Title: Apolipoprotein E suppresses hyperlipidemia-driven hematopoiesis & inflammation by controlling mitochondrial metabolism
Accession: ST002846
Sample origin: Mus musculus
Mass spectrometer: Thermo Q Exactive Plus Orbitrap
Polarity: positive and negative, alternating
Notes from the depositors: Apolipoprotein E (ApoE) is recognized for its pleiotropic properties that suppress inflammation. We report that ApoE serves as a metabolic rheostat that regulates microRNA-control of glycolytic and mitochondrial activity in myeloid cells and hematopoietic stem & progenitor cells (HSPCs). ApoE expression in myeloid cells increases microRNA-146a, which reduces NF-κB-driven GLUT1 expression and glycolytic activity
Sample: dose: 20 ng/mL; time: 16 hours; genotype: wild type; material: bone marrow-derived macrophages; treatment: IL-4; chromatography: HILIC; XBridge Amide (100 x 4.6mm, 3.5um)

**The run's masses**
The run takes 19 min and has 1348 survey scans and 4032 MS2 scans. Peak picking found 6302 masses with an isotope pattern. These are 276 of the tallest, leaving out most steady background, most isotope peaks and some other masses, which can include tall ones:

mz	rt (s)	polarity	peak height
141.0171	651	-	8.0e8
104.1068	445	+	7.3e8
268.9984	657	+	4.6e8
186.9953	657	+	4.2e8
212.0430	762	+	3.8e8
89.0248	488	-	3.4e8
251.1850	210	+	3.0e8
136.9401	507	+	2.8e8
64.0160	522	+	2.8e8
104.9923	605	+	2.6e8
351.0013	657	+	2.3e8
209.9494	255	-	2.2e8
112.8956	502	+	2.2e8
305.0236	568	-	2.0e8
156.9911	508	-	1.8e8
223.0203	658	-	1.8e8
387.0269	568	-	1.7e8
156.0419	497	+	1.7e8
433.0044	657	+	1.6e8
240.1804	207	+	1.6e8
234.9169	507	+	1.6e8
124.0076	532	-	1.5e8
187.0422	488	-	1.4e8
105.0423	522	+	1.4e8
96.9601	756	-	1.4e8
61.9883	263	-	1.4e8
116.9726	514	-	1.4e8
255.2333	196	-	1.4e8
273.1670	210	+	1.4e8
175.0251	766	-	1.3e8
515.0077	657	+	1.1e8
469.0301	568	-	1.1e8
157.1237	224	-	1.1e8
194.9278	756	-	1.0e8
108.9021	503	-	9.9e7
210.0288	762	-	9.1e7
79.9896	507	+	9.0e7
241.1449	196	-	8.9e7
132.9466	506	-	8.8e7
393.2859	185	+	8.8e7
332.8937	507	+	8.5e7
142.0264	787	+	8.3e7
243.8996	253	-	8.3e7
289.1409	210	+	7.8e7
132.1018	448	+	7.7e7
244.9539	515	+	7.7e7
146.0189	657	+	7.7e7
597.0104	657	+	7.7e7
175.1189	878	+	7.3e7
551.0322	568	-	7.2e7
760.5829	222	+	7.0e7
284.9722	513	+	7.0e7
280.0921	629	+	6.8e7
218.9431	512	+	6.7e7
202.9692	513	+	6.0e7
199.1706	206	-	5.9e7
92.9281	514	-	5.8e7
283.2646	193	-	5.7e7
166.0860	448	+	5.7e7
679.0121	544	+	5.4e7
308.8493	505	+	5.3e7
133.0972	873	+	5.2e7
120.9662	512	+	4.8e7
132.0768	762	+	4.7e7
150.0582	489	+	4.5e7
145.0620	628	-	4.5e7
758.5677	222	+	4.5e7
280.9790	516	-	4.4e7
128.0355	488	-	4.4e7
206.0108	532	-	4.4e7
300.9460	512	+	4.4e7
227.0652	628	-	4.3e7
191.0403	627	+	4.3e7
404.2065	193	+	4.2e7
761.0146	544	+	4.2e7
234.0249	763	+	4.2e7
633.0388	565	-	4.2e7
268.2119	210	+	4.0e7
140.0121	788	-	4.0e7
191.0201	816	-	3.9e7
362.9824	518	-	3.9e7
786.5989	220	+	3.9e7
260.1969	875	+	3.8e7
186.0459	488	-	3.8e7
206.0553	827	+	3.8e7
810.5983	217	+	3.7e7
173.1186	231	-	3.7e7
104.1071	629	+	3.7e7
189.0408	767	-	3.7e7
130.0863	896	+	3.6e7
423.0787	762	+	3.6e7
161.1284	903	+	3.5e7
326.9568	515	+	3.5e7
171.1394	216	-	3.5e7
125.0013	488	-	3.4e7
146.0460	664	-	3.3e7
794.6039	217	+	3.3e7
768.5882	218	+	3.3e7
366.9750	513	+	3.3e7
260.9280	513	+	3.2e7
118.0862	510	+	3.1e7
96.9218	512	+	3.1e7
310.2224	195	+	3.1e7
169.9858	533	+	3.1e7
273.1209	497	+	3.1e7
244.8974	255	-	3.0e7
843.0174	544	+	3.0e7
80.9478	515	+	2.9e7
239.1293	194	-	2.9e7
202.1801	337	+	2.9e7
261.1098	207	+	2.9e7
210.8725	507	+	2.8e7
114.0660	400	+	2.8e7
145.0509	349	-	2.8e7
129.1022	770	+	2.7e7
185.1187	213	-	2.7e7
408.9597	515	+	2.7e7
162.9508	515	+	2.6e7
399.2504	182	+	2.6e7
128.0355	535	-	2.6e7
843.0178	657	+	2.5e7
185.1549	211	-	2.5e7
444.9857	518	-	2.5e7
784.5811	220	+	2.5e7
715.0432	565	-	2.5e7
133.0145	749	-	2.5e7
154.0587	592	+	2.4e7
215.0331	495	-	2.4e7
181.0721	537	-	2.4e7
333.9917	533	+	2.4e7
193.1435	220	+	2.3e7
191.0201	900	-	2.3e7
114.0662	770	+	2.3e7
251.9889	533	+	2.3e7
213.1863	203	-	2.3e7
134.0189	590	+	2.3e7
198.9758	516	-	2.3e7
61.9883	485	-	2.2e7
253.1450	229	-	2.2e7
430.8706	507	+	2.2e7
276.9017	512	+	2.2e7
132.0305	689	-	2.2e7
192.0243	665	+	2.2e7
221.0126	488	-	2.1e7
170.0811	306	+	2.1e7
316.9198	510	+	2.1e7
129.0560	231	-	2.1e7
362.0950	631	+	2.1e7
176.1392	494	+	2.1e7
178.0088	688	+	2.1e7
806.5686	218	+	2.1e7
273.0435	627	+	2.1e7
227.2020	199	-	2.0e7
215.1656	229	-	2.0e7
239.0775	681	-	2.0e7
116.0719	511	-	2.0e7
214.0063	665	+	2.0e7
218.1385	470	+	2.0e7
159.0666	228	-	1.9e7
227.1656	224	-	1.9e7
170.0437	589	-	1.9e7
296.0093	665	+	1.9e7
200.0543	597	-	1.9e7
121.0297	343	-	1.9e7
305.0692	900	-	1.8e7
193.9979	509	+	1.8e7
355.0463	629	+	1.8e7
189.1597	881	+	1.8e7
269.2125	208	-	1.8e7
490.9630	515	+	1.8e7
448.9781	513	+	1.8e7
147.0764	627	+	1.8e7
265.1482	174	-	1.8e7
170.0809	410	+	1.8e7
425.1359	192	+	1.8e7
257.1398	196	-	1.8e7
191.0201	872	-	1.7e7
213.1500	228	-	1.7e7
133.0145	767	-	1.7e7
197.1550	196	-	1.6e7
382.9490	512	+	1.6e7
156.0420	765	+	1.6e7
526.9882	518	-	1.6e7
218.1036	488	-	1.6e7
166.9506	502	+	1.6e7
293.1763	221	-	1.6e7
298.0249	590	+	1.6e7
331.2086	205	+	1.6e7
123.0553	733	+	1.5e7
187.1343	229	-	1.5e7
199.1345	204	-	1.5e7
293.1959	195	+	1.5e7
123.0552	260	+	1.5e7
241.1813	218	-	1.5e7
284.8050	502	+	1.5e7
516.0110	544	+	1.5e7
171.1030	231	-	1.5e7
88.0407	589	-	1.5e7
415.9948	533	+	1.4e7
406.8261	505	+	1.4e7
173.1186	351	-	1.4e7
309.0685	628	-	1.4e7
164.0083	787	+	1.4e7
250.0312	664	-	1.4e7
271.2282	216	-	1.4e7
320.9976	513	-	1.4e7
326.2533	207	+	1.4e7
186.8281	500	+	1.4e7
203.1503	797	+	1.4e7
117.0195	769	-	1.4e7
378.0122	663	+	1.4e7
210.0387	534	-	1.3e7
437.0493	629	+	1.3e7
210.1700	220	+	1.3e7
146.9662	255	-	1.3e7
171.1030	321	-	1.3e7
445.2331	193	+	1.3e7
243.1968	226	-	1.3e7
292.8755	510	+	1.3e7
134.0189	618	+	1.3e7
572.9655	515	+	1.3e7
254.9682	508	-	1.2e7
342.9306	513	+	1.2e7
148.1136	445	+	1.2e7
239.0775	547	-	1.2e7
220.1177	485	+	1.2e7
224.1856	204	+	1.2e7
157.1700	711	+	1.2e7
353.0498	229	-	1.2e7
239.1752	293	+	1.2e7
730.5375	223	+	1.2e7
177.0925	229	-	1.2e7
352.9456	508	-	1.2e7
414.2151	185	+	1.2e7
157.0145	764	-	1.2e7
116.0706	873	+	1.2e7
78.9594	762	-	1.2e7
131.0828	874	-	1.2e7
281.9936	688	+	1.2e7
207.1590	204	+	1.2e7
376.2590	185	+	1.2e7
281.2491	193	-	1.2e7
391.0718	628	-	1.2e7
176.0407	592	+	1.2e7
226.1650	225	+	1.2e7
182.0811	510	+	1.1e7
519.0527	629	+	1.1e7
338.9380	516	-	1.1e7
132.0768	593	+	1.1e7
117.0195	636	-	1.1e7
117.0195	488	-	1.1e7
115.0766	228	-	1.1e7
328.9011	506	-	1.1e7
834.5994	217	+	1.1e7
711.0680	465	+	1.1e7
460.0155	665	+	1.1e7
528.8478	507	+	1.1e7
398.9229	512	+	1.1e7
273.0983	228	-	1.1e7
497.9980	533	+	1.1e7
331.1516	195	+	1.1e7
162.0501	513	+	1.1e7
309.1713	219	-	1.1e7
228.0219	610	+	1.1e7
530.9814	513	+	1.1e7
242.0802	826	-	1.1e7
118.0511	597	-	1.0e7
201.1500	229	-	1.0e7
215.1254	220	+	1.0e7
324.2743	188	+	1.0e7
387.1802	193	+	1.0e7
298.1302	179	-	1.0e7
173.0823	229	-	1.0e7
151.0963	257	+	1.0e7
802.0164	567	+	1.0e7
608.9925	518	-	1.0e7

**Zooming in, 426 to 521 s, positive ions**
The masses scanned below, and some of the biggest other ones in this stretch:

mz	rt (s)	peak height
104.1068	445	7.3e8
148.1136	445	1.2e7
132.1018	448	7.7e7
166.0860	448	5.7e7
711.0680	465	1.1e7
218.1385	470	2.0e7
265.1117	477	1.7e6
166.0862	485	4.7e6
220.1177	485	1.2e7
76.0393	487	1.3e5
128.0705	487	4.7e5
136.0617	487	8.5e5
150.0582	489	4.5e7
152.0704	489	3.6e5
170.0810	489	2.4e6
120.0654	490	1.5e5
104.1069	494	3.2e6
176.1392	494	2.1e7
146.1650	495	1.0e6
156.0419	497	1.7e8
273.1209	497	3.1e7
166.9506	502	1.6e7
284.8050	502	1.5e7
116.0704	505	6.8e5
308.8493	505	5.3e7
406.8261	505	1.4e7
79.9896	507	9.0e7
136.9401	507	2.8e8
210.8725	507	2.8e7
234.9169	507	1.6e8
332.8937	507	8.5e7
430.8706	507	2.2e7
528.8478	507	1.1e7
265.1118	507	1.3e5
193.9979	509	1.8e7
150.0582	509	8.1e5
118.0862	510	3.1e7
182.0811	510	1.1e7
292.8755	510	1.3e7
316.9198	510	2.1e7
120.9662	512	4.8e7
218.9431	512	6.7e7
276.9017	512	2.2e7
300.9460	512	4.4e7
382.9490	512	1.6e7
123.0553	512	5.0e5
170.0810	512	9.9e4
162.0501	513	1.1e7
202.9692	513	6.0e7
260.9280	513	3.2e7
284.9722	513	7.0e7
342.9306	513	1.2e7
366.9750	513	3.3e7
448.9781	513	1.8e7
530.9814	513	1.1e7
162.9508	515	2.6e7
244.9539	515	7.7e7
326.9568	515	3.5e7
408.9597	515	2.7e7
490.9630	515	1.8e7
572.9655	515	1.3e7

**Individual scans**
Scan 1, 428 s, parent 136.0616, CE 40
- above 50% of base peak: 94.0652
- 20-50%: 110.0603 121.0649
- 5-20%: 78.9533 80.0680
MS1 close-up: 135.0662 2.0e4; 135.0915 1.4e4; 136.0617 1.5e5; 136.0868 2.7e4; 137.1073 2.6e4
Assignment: Ion formula probably C5H6N5+. This scan alone may not settle the call. Much of the strong signal is not assigned to this ion.

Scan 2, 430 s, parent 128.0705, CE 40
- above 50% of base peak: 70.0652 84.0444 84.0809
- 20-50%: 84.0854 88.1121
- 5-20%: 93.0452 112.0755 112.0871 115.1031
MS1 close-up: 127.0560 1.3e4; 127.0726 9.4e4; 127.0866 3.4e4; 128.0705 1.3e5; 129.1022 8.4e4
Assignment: Ion formula probably C6H10NO2+. Confidence 0.87.
Peaks:
- m/z 70.0652 C4H8N+ (C2H2O2 lost)
- m/z 84.0444 C4H6NO+ (C2H4O lost)
- m/z 84.0809 C5H10N+ (CO2 lost)

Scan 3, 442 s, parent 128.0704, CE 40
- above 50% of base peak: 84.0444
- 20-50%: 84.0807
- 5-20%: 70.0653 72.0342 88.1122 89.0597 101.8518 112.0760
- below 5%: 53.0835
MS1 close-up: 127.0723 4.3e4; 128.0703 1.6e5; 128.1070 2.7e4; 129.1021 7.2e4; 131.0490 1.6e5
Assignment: The ion is C6H10NO2+. Confidence 0.99.
Peaks:
- m/z 70.0653 C4H8N+ (C2H2O2 lost)
- m/z 84.0444 C4H6NO+ (C2H4O lost)
- m/z 84.0807 C5H10N+ (CO2 lost)
- m/z 89.0597 C4H9O2+ (C2HN lost)

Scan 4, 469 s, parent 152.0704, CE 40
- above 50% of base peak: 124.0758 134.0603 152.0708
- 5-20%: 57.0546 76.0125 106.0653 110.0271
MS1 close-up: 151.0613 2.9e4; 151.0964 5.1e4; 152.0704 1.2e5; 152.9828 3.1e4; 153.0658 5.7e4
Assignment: The ion is C8H10NO2+. Confidence 1.00.
Peaks:
- m/z 106.0653 C7H8N+ (CH2O2 lost)
- m/z 124.0758 C7H10NO+ (CO lost)
- m/z 134.0603 C8H8NO+ (H2O lost)
- m/z 152.0708 C8H10NO2+ (precursor)

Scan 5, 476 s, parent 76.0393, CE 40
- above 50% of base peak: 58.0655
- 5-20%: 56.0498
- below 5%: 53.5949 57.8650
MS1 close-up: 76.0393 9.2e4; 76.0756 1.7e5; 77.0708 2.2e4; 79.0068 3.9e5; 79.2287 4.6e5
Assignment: The ion is C2H6NO2+. Much of the strong signal is not assigned to this ion. The spectrum may be mixed.

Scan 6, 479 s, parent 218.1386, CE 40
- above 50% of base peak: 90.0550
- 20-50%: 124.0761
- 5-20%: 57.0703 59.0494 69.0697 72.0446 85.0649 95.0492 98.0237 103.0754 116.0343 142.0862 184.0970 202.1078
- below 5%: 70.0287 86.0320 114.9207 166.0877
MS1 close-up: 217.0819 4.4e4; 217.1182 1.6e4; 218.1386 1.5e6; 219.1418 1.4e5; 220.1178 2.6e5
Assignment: The ion is C10H20NO4+. Confidence 0.99.
Peaks:
- m/z 57.0703 C4H9+ (C6H11NO4 lost)
- m/z 59.0494 C3H7O+ (C7H13NO3 lost)
- m/z 69.0697 C5H9+ (C5H11NO4 lost)
- m/z 72.0446 C3H6NO+ (C7H14O3 lost)
- m/z 85.0649 C5H9O+ (C5H11NO3 lost)
- m/z 90.0550 C3H8NO2+ (C7H12O2 lost)
- m/z 95.0492 C6H7O+
- m/z 98.0237 C4H4NO2+
- m/z 103.0754 C5H11O2+ (C5H9NO2 lost)
- m/z 116.0343 C4H6NO3+ (C6H14O lost)
- m/z 124.0761 C7H10NO+
- m/z 142.0862 C7H12NO2+ (C3H8O2 lost)
- m/z 184.0970 C9H14NO3+
- m/z 202.1078 C9H16NO4+ (CH4 lost)

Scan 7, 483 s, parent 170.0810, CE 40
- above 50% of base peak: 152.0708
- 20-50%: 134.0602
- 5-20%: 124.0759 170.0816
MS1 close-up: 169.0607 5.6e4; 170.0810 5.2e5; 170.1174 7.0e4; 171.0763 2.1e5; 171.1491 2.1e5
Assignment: [M+H]+ of C8H11NO3; probably pyridoxine, Cc1ncc(CO)c(CO)c1O or a near isomer. Confidence 0.85.
Peaks:
- m/z 124.0759 C7H10NO+ (CH2O2 lost)
- m/z 134.0602 C8H8NO+ (2 H2O lost)
- m/z 152.0708 C8H10NO2+ (H2O lost)
- m/z 170.0816 C8H12NO3+ (precursor)
Chance of each structure for C8H11NO3 [M+H]+:
- pyridoxine, Cc1ncc(CO)c(CO)c1O, p=0.45
- not listed, p=0.55

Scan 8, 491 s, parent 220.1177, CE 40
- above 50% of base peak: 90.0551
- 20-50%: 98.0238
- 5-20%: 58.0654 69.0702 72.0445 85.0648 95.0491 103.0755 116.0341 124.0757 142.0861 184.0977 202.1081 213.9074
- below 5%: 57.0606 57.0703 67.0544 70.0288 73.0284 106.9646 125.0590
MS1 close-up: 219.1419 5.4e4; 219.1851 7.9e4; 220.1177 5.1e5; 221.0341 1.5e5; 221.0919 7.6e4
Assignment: Putatively pantothenic acid (C9H17NO5, [M+H]+): CC(C)(CO)C(O)C(=O)NCCC(=O)O.
Peaks:
- m/z 57.0703 C4H9+ (C5H9NO5 lost)
- m/z 67.0544 C5H7+ (C4H11NO5 lost)
- m/z 69.0702 C5H9+ (C4H9NO5 lost)
- m/z 70.0288 C3H4NO+ (C6H14O4 lost)
- m/z 72.0445 C3H6NO+ (C6H12O4 lost)
- m/z 73.0284 C3H5O2+ (C6H13NO3 lost)
- m/z 85.0648 C5H9O+ (C4H9NO4 lost)
- m/z 90.0551 C3H8NO2+ (C6H10O3 lost)
- m/z 95.0491 C6H7O+
- m/z 98.0238 C4H4NO2+
- m/z 103.0755 C5H11O2+ from *C(O)C(C)(C)CO
- m/z 116.0341 C4H6NO3+ from *C(=O)NCCC(=O)O
- m/z 124.0757 C7H10NO+
- m/z 142.0861 C7H12NO2+ (C2H6O3 lost)
- m/z 184.0977 C9H14NO3+ (2 H2O lost)
- m/z 202.1081 C9H16NO4+ (H2O lost)

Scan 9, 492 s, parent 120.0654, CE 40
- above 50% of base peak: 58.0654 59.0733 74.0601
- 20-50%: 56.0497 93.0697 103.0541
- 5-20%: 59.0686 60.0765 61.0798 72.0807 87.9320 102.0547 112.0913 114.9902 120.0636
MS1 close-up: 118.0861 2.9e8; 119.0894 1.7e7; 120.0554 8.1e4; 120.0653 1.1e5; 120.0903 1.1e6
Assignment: Likely formula C4H9NO3 ([M+H]+, ion C4H10NO3+). Confidence 0.94. Class: Carboxylic acids and derivatives.
Peaks:
- m/z 56.0497 C3H6N+ (CH2O2 + H2O lost)
- m/z 58.0654 C3H8N+ (CH2O3 lost)
- m/z 74.0601 C3H8NO+ (CH2O2 lost)
- m/z 102.0547 C4H8NO2+ (H2O lost)
Chance of each structure for C4H9NO3 [M+H]+:
- threonine, CC(O)C(N)C(=O)O, p=0.37
- N-Methylserine, CNC(CO)C(=O)O, p=0.04
- not listed, p=0.59

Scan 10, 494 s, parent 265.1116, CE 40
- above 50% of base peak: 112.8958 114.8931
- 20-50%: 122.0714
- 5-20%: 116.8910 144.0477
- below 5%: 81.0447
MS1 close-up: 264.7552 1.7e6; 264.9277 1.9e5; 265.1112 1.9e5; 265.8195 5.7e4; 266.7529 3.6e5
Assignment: The ion is C12H17N4OS+. Much of the strong signal is not assigned to this ion. The spectrum may be mixed.

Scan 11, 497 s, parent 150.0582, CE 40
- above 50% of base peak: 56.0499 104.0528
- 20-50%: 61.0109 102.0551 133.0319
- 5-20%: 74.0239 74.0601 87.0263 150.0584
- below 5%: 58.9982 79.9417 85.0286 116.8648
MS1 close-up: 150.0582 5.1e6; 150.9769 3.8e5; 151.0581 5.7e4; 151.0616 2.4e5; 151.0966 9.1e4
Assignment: Neutral formula C5H11NO2S ([M+H]+); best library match Methionine, SMILES CSCCC(N)C(=O)O.
Peaks:
- m/z 56.0499 C3H6N+ (C2H6O2S lost)
- m/z 61.0109 C2H5S+ (C3H7NO2 lost)
- m/z 74.0239 C2H4NO2+ (C3H8S lost)
- m/z 74.0601 C3H8NO+ (C2H4OS lost)
- m/z 85.0286 C4H5O2+
- m/z 87.0263 C4H7S+ (CH5NO2 lost)
- m/z 102.0551 C4H8NO2+ (CH4S lost)
- m/z 104.0528 C4H10NS+ (CH2O2 lost)
- m/z 133.0319 C5H9O2S+ (NH3 lost)
- m/z 150.0584 C5H12NO2S+ (precursor)

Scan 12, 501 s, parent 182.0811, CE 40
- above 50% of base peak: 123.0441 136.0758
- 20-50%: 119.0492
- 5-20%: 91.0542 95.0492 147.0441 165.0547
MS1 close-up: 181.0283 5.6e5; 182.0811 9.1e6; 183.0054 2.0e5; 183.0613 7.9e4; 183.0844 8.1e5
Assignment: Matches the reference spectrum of Tyrosine. Formula C9H11NO3, ion [M+H]+, structure NC(Cc1ccc(O)cc1)C(=O)O.
Peaks:
- m/z 91.0542 C7H7+ (C2H5NO3 lost)
- m/z 95.0492 C6H7O+ (C3H5NO2 lost)
- m/z 119.0492 C8H7O+ (CH5NO2 lost)
- m/z 123.0441 C7H7O2+ (C2H5NO lost)
- m/z 136.0758 C8H10NO+ (CH2O2 lost)
- m/z 147.0441 C9H7O2+ (H2O + NH3 lost)
- m/z 165.0547 C9H9O3+ (NH3 lost)

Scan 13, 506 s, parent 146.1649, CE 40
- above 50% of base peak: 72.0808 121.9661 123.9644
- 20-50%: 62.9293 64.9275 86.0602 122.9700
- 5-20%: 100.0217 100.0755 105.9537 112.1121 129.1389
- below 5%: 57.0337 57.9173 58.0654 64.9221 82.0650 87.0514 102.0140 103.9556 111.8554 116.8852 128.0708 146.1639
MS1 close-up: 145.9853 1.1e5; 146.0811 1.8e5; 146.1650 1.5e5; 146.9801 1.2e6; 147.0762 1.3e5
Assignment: The ion is C7H20N3+. Much of the strong signal is not assigned to this ion. The spectrum may be mixed.

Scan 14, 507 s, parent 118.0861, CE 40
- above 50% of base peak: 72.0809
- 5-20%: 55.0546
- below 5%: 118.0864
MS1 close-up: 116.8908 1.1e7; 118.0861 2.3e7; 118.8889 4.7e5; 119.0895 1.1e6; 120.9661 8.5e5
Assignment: The ion is C5H12NO2+. Confidence 1.00. Class: Carboxylic acids and derivatives.
Peaks:
- m/z 55.0546 C4H7+ (CH5NO2 lost)
- m/z 72.0809 C4H10N+ (CH2O2 lost)
- m/z 118.0864 C5H12NO2+ (precursor)

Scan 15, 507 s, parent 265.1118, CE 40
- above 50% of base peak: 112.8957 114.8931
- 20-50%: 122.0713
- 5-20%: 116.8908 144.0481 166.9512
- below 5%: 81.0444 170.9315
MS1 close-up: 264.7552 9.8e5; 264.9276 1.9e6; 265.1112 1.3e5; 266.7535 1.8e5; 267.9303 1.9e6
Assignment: The ion is C12H17N4OS+. Much of the strong signal is not assigned to this ion. The spectrum may be mixed.

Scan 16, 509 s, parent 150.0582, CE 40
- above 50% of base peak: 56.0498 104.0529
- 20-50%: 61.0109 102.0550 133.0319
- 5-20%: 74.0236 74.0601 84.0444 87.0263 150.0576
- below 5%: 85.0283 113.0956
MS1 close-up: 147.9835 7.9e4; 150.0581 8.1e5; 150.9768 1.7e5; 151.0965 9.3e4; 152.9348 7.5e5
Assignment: [M+H]+, C5H11NO2S, C(=O)(O)C(N)CCSC, Methionine [level 2].
Peaks:
- m/z 56.0498 C3H6N+ (C2H6O2S lost)
- m/z 61.0109 C2H5S+ (C3H7NO2 lost)
- m/z 74.0236 C2H4NO2+ (C3H8S lost)
- m/z 74.0601 C3H8NO+ (C2H4OS lost)
- m/z 84.0444 C4H6NO+
- m/z 85.0283 C4H5O2+
- m/z 87.0263 C4H7S+ (CH5NO2 lost)
- m/z 102.0550 C4H8NO2+ (CH4S lost)
- m/z 104.0529 C4H10NS+ (CH2O2 lost)
- m/z 133.0319 C5H9O2S+ (NH3 lost)
- m/z 150.0576 C5H12NO2S+ (precursor)

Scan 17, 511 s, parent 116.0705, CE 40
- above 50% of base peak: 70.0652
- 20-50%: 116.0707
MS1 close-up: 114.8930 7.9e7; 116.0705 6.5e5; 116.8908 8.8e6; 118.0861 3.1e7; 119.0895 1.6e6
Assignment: [M+H]+ of C5H9NO2; probably Proline, O=C(O)C1CCCN1 or a near isomer. Confidence 0.84.
Peaks:
- m/z 70.0652 C4H8N+ (CH2O2 lost)
- m/z 116.0707 C5H10NO2+ (precursor)
Chance of each structure for C5H9NO2 [M+H]+:
- Proline, O=C(O)C1CCCN1, p=0.49
- not listed, p=0.51

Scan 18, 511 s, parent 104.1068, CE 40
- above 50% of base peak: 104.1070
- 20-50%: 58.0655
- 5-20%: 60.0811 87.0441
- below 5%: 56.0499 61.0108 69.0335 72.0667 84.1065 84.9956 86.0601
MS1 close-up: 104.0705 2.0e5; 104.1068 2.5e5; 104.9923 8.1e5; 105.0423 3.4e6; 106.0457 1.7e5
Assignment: [M]+ of C5H14NO; probably Choline, C[N+](C)(C)CCO or a near isomer. Confidence 0.80.
Peaks:
- m/z 56.0499 C3H6N+
- m/z 58.0655 C3H8N+ (C2H6O lost)
- m/z 60.0811 C3H10N+ (C2H4O lost)
- m/z 104.1070 C5H14NO+ (precursor)
Chance of each structure for C5H14NO [M]+:
- Choline, C[N+](C)(C)CCO, p=0.47
- not listed, p=0.53

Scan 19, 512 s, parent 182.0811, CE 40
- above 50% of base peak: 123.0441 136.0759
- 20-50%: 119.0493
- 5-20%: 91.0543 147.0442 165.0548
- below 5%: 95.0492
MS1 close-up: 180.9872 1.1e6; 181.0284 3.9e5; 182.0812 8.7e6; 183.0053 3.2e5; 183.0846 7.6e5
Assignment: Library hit: Tyrosine; C9H11NO3; [M+H]+; c1(O)ccc(CC(N)C(=O)O)cc1.
Peaks:
- m/z 91.0543 C7H7+ (C2H5NO3 lost)
- m/z 95.0492 C6H7O+ (C3H5NO2 lost)
- m/z 119.0493 C8H7O+ (CH5NO2 lost)
- m/z 123.0441 C7H7O2+ (C2H5NO lost)
- m/z 136.0759 C8H10NO+ (CH2O2 lost)
- m/z 147.0442 C9H7O2+ (H2O + NH3 lost)
- m/z 165.0548 C9H9O3+ (NH3 lost)

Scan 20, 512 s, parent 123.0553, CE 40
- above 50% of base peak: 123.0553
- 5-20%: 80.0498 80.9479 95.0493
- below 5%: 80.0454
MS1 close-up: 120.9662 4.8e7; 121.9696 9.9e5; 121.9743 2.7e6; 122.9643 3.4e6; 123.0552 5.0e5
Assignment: Likely formula C6H6N2O ([M+H]+, ion C6H7N2O+). The spectrum may be mixed.

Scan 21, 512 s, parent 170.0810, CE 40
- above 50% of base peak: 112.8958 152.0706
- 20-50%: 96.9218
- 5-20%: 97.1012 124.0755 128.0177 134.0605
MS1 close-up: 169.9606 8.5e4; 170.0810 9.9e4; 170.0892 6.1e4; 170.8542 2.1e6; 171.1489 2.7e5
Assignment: Likely formula C8H11NO3 ([M+H]+, ion C8H12NO3+). Much of the strong signal is not assigned to this ion. The spectrum may be mixed.

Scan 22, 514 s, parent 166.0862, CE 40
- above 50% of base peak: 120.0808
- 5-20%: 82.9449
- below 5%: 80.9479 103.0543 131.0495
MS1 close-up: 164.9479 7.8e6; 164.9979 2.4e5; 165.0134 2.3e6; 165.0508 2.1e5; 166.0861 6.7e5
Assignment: [M+H]+ of C9H11NO2, probably Phenylalanine, NC(Cc1ccccc1)C(=O)O. Confidence 0.77.
Peaks:
- m/z 103.0543 C8H7+ (CH5NO2 lost)
- m/z 120.0808 C8H10N+ phenylalanine immonium
Chance of each structure for C9H11NO2 [M+H]+:
- Phenylalanine, NC(Cc1ccccc1)C(=O)O, p=0.77
- not listed, p=0.23

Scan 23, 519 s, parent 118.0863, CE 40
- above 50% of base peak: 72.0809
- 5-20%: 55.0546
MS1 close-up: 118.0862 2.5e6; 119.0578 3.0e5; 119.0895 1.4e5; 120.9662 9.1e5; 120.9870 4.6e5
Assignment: The ion is C5H12NO2+. Confidence 1.00. Class: Carboxylic acids and derivatives.
Peaks:
- m/z 55.0546 C4H7+ (CH5NO2 lost)
- m/z 72.0809 C4H10N+ (CH2O2 lost)

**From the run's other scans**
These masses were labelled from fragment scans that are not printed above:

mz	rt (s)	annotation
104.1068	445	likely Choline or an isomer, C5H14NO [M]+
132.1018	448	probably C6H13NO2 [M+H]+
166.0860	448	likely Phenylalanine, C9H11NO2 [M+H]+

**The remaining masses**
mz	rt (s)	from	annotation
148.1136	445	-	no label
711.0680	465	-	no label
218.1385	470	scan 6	C10H20NO4+
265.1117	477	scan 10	probably C12H17N4OS+ (the spectrum may be mixed)
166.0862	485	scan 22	likely Phenylalanine, C9H11NO2 [M+H]+
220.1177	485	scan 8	putatively pantothenic acid, C9H17NO5 [M+H]+
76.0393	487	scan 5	probably C2H6NO2+ (the spectrum may be mixed)
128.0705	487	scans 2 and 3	tentatively C6H10NO2+
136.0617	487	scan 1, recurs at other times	tentatively C5H6N5+ (the spectrum may be mixed) (perhaps background, or a peak's tail)
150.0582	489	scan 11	putatively Methionine, C5H11NO2S [M+H]+
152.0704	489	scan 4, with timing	probably [M+H-H2O]+ of the molecule that gives 170.0810 (likely pyridoxine or an isomer)
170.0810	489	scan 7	likely pyridoxine or an isomer, C8H11NO3 [M+H]+
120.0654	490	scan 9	probably C4H9NO3 [M+H]+
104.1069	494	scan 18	likely Choline or an isomer, C5H14NO [M]+
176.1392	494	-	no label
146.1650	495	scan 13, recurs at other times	probably C7H20N3+ (the spectrum may be mixed) (perhaps background, or a peak's tail)
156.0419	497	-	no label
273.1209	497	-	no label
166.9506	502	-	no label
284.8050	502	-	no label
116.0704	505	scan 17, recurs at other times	likely Proline or an isomer, C5H9NO2 [M+H]+ (perhaps background, or a peak's tail)
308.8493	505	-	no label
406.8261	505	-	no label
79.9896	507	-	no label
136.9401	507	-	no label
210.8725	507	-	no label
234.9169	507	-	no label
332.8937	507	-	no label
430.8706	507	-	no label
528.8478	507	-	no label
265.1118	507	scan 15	probably C12H17N4OS+ (the spectrum may be mixed)
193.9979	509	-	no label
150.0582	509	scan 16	putatively Methionine, C5H11NO2S [M+H]+
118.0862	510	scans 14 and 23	C5H12NO2+
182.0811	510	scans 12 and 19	putatively Tyrosine, C9H11NO3 [M+H]+
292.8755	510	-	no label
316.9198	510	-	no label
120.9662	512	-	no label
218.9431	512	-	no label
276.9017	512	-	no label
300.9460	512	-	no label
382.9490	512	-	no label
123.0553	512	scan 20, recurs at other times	probably C6H6N2O [M+H]+ (the spectrum may be mixed) (perhaps background, or a peak's tail)
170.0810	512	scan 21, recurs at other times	probably C8H11NO3 [M+H]+ (the spectrum may be mixed) (perhaps background, or a peak's tail)
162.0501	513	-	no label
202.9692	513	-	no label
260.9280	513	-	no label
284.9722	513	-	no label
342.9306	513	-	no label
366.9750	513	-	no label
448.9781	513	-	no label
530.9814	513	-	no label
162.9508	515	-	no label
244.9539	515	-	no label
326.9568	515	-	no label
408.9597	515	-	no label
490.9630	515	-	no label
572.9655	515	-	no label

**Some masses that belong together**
- At 489 s, 2 masses probably come from one molecule, likely pyridoxine or an isomer (C8H11NO3): 170.0810 [M+H]+ and 152.0704 [M+H-H2O]+.